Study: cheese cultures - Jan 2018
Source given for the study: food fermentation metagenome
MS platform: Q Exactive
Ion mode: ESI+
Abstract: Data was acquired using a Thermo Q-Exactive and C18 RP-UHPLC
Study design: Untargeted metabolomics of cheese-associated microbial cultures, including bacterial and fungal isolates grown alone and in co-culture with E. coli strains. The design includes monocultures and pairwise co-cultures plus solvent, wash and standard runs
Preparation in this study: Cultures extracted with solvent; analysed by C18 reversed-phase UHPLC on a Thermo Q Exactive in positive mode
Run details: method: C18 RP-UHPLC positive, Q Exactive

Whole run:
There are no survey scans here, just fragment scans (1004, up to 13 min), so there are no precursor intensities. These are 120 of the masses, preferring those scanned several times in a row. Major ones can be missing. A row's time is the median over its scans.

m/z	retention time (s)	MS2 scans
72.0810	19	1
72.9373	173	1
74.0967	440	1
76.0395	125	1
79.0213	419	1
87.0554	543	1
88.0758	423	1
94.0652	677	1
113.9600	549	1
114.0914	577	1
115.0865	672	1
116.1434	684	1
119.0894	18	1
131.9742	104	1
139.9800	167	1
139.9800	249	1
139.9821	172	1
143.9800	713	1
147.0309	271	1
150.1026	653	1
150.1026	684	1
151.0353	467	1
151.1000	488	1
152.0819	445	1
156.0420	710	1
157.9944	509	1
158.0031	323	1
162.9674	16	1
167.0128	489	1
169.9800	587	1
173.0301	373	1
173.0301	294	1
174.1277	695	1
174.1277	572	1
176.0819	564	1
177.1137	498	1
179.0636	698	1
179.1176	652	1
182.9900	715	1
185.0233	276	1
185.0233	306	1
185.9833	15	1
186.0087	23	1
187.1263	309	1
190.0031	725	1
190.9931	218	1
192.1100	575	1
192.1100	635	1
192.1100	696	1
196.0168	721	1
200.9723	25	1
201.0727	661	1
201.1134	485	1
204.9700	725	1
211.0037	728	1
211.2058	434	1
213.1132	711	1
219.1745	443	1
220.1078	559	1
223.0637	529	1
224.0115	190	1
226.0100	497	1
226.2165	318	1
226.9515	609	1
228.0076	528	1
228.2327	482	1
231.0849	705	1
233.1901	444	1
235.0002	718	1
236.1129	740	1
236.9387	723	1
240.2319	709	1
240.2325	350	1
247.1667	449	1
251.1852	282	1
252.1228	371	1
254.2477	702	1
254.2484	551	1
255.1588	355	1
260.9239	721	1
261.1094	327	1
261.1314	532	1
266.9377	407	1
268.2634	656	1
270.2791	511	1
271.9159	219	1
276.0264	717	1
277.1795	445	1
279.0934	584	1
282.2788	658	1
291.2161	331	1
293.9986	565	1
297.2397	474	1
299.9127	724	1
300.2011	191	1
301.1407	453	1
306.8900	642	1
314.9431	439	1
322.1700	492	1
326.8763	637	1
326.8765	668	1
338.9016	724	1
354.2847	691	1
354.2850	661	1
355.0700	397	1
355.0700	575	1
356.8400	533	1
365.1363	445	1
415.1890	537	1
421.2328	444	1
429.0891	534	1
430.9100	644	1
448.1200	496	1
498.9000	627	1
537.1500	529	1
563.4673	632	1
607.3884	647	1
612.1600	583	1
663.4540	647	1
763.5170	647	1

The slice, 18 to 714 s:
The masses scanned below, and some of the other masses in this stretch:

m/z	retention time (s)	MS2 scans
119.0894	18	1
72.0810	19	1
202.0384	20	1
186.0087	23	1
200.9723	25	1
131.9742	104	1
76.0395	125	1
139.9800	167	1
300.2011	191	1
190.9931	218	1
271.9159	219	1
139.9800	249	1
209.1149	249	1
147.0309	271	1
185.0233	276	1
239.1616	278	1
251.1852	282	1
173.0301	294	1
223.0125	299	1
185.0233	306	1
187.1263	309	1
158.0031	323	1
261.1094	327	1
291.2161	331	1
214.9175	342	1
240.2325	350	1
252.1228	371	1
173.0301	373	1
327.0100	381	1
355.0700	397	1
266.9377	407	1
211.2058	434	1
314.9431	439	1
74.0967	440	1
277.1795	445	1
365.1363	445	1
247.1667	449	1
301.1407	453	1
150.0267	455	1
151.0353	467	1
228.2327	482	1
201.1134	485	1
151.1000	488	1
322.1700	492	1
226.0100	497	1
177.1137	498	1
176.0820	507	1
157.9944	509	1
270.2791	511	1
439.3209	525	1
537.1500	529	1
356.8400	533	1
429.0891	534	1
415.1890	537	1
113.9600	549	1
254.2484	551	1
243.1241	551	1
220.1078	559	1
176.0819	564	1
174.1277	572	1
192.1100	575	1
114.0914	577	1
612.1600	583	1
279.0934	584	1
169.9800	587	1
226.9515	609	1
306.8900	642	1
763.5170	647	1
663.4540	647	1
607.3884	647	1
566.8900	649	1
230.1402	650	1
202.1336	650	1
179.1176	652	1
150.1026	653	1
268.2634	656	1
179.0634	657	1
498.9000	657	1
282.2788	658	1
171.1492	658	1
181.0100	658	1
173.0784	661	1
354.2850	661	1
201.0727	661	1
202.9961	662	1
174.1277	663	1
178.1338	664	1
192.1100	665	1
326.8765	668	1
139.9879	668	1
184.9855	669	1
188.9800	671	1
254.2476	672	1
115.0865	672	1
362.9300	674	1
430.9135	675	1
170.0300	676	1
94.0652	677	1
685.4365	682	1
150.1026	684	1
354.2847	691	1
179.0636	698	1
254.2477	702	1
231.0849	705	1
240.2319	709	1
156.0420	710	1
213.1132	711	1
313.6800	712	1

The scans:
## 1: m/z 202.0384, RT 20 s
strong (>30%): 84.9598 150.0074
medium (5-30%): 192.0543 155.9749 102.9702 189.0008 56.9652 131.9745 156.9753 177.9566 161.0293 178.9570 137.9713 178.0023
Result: Likely inorganic or metal-containing ion. Confidence 0.80.

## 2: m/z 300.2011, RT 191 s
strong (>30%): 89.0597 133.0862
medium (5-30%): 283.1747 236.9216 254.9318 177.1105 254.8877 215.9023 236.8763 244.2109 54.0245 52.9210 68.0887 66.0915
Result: [M+NH4]+ of C12H26O7, probably Hexaethylene glycol, OCCOCCOCCOCCOCCOCCO. Confidence 0.88. Likely class: Organooxygen compounds. This scan alone may not settle the call.
Assigned peaks:
- m/z 89.0597 C4H9O2+ from *CCOCCO
- m/z 133.0862 C6H13O3+ from *CCOCCOCCO
- m/z 283.1747 C12H27O7+
Chance of each structure for C12H26O7 [M+NH4]+:
- Hexaethylene glycol, OCCOCCOCCOCCOCCOCCO (88%)
- not listed (12%)

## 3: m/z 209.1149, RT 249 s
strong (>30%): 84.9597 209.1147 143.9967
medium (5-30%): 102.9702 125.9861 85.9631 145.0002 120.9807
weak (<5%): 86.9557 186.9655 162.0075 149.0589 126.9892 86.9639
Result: Best ion formula, uncertain: C10H18NaO3+. The call may need more than this one scan. Some main peaks are unassigned, so the spectrum may be mixed.

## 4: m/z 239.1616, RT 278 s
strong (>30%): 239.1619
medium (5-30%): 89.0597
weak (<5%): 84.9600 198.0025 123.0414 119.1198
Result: Best ion formula, uncertain: C12H24NaO3+. This ion alone may not settle the call. Confidence 0.82.
Assigned peaks:
- m/z 123.0414 C5H8NaO2+
- m/z 239.1619 C12H24NaO3+ precursor

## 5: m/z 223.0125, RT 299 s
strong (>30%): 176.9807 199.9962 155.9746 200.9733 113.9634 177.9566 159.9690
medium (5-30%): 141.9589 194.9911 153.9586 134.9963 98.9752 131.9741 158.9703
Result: Likely inorganic or metal-containing ion. Confidence 0.80.

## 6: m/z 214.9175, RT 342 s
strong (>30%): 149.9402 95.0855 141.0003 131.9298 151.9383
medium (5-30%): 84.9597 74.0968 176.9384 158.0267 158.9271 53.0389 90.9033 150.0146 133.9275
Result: Likely inorganic or metal-containing ion. Confidence 0.80.

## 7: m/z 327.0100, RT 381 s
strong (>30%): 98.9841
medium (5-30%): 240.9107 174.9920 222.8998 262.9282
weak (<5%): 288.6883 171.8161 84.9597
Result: Best ion formula, uncertain: C9H19Cl3O4P+. Confidence 0.59. Likely class: Organic phosphoric acids and derivatives.

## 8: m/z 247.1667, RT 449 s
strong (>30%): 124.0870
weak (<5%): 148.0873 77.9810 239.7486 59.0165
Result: Best ion formula, uncertain: C12H19N6+. This scan alone may not settle the call. Confidence 0.77.
Assigned peaks:
- m/z 124.0870 C6H10N3+

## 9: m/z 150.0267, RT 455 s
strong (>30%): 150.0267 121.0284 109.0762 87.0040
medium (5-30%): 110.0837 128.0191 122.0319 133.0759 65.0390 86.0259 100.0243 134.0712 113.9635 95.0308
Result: Best ion formula, uncertain: C8H5O3+. The selected precursor is its M+1 isotope peak.

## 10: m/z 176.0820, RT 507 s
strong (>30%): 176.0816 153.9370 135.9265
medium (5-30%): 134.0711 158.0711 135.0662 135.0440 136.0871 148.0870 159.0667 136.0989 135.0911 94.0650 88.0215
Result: Best ion formula, uncertain: C9H10N3O+.

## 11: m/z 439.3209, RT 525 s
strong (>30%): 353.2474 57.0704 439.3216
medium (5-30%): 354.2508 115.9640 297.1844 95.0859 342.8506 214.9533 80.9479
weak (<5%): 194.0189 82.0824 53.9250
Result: Ion C29H43O3+, likely [M+H]+ of C29H42O3; structure open. Confidence 0.75.
Assigned peaks:
- m/z 57.0704 C4H9+
- m/z 95.0859 C7H11+
- m/z 297.1844 C20H25O2+
- m/z 353.2474 C24H33O2+
- m/z 439.3216 C29H43O3+ precursor

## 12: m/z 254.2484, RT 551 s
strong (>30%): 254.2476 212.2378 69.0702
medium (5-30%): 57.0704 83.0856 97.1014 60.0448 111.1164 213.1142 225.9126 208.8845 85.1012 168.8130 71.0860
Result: Ion C16H32NO+, likely [M+H]+ of C16H31NO; structure open. Confidence 0.78.
Assigned peaks:
- m/z 57.0704 C4H9+
- m/z 60.0448 C2H6NO+
- m/z 69.0702 C5H9+
- m/z 71.0860 C5H11+
- m/z 83.0856 C6H11+
- m/z 85.1012 C6H13+
- m/z 97.1014 C7H13+
- m/z 111.1164 C8H15+
- m/z 212.2378 C14H30N+
- m/z 254.2476 C16H32NO+ precursor

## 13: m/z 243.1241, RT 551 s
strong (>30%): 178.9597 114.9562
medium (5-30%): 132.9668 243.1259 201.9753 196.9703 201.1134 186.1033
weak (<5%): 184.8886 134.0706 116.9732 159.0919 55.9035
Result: Likely inorganic or metal-containing ion. Confidence 0.80.

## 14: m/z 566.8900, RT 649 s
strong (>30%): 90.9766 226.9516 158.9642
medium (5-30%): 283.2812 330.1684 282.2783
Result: Likely salt cluster ion. Confidence 0.80.

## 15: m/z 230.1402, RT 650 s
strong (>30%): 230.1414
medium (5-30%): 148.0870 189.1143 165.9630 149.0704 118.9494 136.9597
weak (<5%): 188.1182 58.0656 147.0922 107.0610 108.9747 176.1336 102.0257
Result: The ion is C12H16N5+. This scan alone may not settle the call. Confidence 0.98.
Assigned peaks:
- m/z 58.0656 C3H8N+
- m/z 107.0610 C6H7N2+
- m/z 147.0922 C9H11N2+
- m/z 148.0870 C8H10N3+
- m/z 149.0704 C6H7N5+•
- m/z 188.1182 C11H14N3+
- m/z 189.1143 C10H13N4+
- m/z 230.1414 C12H16N5+ precursor

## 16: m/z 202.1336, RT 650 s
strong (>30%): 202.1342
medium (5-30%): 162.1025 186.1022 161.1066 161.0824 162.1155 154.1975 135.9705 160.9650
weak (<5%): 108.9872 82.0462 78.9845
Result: Best ion formula, uncertain: C12H16N3+.

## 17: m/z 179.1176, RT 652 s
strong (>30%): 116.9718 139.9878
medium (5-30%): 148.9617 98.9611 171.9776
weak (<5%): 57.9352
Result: Best ion formula, uncertain: C10H15N2O+. Some main peaks are unassigned, so the spectrum may be mixed.

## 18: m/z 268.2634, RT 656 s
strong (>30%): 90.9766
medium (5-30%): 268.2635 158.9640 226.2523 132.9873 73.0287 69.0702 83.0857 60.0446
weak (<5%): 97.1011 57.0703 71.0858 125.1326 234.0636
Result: Best ion formula, uncertain: C17H34NO+. The call may need more than this one scan. Some main peaks are unassigned, so the spectrum may be mixed.

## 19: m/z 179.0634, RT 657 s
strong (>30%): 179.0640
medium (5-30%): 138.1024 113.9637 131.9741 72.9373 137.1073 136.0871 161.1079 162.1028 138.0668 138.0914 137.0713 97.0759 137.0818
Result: Likely inorganic or metal-containing ion. This scan alone may not settle the call. Confidence 0.72.

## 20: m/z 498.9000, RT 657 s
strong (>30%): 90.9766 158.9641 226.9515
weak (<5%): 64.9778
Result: Likely salt cluster ion. Confidence 0.96.

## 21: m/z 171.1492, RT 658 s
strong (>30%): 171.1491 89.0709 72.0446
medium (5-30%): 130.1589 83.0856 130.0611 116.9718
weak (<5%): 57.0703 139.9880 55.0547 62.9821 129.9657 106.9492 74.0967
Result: [M+H]+ of C9H18N2O; best candidate, uncertain: 3-Cyclohexyl-1,1-dimethylurea, CN(C)C(=O)NC1CCCCC1. Confidence 0.54.
Assigned peaks:
- m/z 55.0547 C4H7+
- m/z 57.0703 C4H9+
- m/z 72.0446 C3H6NO+
- m/z 83.0856 C6H11+
- m/z 89.0709 C3H9N2O+
- m/z 171.1491 C9H19N2O+ precursor
Chance of each structure for C9H18N2O [M+H]+:
- 3-Cyclohexyl-1,1-dimethylurea, CN(C)C(=O)NC1CCCCC1 (54%)
- not listed (46%)

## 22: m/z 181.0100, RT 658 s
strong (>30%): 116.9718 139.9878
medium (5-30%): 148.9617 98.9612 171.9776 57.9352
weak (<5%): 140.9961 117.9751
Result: Likely inorganic or metal-containing ion. Confidence 0.80.

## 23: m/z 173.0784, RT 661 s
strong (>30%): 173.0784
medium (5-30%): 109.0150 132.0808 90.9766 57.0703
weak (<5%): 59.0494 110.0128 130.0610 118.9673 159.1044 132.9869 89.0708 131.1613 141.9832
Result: Best ion formula, uncertain: C6H14NaO4+.

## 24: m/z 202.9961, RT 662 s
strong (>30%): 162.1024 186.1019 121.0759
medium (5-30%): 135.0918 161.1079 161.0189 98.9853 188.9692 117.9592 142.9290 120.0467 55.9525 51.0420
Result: No confident formula. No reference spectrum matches.

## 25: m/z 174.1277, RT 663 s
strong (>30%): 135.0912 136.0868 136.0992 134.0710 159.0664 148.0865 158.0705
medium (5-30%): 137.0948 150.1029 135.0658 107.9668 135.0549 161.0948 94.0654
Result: Best ion formula, uncertain: C12H16N+. This scan alone may not settle the call. Some main peaks are unassigned, so the spectrum may be mixed.

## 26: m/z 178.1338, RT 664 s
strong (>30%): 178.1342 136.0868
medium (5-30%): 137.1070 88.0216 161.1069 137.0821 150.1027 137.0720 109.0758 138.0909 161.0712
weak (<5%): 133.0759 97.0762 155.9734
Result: Best ion formula, uncertain: C10H16N3+. Confidence 0.78.
Assigned peaks:
- m/z 97.0762 C5H9N2+
- m/z 109.0758 C6H9N2+
- m/z 133.0759 C8H9N2+
- m/z 136.0868 C7H10N3+
- m/z 137.1070 C8H13N2+
- m/z 150.1027 C8H12N3+
- m/z 161.1069 C10H13N2+
- m/z 178.1342 C10H16N3+ precursor

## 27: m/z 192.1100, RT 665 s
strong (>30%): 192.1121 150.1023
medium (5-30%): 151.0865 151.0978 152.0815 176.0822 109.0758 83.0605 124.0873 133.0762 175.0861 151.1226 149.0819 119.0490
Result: No confident formula. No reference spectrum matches.

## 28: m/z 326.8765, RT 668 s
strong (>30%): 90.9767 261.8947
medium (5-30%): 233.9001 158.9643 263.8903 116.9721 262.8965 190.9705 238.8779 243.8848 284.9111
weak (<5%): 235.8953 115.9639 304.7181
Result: Likely inorganic or metal-containing ion. Confidence 0.80.

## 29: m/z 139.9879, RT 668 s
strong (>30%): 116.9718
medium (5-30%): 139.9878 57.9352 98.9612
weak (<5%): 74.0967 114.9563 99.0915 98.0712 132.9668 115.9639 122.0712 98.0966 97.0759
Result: Likely nickel adduct ion: NiC4H6N2+. Confidence 0.60.

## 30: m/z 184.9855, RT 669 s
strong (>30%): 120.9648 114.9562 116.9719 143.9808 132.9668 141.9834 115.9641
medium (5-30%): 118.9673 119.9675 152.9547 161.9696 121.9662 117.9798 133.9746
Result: Likely inorganic or metal-containing ion. Confidence 0.80.

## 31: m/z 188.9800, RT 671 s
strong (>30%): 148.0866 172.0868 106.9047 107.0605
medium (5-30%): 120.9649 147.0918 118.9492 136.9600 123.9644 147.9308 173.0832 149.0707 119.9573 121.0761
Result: No confident formula. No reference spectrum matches.

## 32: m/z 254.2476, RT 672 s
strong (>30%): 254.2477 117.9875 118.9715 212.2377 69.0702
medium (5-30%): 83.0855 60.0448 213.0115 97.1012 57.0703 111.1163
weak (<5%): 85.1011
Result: The ion is C16H32NO+. Confidence 0.98.
Assigned peaks:
- m/z 57.0703 C4H9+
- m/z 60.0448 C2H6NO+
- m/z 69.0702 C5H9+
- m/z 83.0855 C6H11+
- m/z 85.1011 C6H13+
- m/z 97.1012 C7H13+
- m/z 111.1163 C8H15+
- m/z 212.2377 C14H30N+
- m/z 254.2477 C16H32NO+ precursor
Chance of each structure:
- N-(3-hydroxytetradecan-2-yl)acetamide, CCCCCCCCCCCC(O)C(C)NC(C)=O as [M+H-H2O]+ (24%)
- N-[(Z)-tetradec-9-enyl]acetamide, CCCCC=CCCCCCCCCNC(C)=O as [M+H]+ (15%)
- not listed (61%)

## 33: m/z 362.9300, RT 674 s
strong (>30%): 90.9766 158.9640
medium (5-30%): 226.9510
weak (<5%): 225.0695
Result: Likely salt cluster ion. Confidence 0.97.

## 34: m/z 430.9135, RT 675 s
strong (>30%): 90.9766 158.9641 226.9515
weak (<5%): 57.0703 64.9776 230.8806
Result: Likely salt cluster ion. Confidence 0.80.

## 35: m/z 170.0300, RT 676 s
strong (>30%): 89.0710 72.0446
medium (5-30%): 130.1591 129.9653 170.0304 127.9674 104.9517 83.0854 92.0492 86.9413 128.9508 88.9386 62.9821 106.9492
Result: No confident formula. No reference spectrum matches.

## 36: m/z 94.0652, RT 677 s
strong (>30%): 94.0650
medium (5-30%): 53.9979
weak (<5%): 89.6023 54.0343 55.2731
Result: Ion C6H8N+, likely [M+H]+ of C6H7N; structure open.

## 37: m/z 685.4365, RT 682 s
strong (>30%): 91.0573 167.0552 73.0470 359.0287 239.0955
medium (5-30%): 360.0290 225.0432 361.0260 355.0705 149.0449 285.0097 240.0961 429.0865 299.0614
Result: Likely siloxane background ion. Confidence 0.95.

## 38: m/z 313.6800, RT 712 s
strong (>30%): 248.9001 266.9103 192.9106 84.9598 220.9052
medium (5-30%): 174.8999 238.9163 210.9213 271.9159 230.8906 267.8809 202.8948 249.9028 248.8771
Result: Likely inorganic or metal-containing ion. Confidence 0.80.

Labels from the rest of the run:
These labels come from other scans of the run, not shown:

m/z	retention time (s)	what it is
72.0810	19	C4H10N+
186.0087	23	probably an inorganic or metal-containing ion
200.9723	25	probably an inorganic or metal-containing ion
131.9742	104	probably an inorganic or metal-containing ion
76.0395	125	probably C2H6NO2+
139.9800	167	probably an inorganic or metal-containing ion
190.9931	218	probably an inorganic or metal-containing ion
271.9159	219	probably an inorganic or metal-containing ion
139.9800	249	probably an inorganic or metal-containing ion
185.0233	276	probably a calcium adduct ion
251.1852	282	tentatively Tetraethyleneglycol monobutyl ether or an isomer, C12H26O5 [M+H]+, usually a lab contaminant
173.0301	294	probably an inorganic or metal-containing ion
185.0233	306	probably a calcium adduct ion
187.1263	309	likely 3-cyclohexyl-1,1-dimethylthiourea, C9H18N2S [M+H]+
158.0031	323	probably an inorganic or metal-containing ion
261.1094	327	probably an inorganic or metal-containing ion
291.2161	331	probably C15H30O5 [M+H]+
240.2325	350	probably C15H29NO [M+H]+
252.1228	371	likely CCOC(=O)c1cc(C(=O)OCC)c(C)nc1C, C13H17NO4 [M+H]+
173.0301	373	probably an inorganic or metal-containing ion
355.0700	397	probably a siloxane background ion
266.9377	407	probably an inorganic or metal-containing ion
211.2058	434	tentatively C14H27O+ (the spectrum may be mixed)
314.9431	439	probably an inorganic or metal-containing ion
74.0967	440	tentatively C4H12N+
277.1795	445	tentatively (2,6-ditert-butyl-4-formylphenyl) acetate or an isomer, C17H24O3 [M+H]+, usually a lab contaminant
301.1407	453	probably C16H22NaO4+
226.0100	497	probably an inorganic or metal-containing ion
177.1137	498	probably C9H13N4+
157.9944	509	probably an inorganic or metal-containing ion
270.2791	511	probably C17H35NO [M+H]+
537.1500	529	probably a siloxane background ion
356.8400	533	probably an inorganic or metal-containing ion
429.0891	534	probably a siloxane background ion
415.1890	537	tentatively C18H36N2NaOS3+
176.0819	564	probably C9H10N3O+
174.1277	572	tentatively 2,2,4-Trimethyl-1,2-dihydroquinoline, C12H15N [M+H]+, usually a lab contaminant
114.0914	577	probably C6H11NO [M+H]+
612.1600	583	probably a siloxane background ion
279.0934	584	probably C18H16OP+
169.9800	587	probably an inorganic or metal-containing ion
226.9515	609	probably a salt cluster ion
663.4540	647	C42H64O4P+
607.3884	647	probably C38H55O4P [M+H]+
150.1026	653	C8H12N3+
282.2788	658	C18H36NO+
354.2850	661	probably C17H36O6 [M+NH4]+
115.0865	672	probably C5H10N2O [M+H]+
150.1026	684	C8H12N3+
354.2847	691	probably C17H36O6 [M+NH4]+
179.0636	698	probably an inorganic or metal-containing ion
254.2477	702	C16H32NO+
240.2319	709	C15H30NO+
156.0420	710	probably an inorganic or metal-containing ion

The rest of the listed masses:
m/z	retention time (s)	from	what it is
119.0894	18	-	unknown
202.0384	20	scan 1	probably an inorganic or metal-containing ion
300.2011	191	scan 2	likely Hexaethylene glycol, C12H26O7 [M+NH4]+, usually a lab contaminant
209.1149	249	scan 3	tentatively C10H18NaO3+ (the spectrum may be mixed)
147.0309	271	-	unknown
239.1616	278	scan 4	tentatively C12H24NaO3+
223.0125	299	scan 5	probably an inorganic or metal-containing ion
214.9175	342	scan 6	probably an inorganic or metal-containing ion
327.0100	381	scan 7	tentatively C9H19Cl3O4P+
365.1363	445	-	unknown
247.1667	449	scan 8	tentatively C12H19N6+
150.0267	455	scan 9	perhaps an isotope peak of C8H5O3+
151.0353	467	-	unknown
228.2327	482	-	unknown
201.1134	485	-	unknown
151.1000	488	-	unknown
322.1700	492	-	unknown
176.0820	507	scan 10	tentatively C9H10N3O+
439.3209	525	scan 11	probably C29H42O3 [M+H]+
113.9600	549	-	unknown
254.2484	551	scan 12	probably C16H31NO [M+H]+
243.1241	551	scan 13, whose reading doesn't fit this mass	unknown
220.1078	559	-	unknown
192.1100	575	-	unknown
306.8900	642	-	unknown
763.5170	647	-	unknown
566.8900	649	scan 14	probably a salt cluster ion
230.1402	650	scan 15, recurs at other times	probably C12H16N5+ (perhaps background, or a peak's tail)
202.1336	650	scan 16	tentatively C12H16N3+
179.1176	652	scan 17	tentatively C10H15N2O+ (the spectrum may be mixed)
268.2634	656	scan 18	tentatively C17H34NO+ (the spectrum may be mixed)
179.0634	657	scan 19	probably an inorganic or metal-containing ion
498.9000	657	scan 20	probably a salt cluster ion
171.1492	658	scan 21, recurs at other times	tentatively 3-Cyclohexyl-1,1-dimethylurea, C9H18N2O [M+H]+ (perhaps background, or a peak's tail)
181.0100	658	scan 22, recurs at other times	probably an inorganic or metal-containing ion (perhaps background, or a peak's tail)
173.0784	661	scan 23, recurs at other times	tentatively C6H14NaO4+ (perhaps background, or a peak's tail)
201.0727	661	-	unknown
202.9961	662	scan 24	unknown
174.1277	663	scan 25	tentatively C12H16N+ (the spectrum may be mixed)
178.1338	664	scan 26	tentatively C10H16N3+
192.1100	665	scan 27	unknown
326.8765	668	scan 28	probably an inorganic or metal-containing ion
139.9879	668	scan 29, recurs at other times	probably a nickel adduct ion (perhaps background, or a peak's tail)
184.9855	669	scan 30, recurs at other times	probably an inorganic or metal-containing ion (perhaps background, or a peak's tail)
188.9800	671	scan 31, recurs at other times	unknown (perhaps background, or a peak's tail)
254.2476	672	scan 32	C16H32NO+
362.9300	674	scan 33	probably a salt cluster ion
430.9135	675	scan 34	probably a salt cluster ion
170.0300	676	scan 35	unknown
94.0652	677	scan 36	probably C6H7N [M+H]+
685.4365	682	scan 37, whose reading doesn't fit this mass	unknown
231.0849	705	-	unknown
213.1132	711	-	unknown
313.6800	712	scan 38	probably an inorganic or metal-containing ion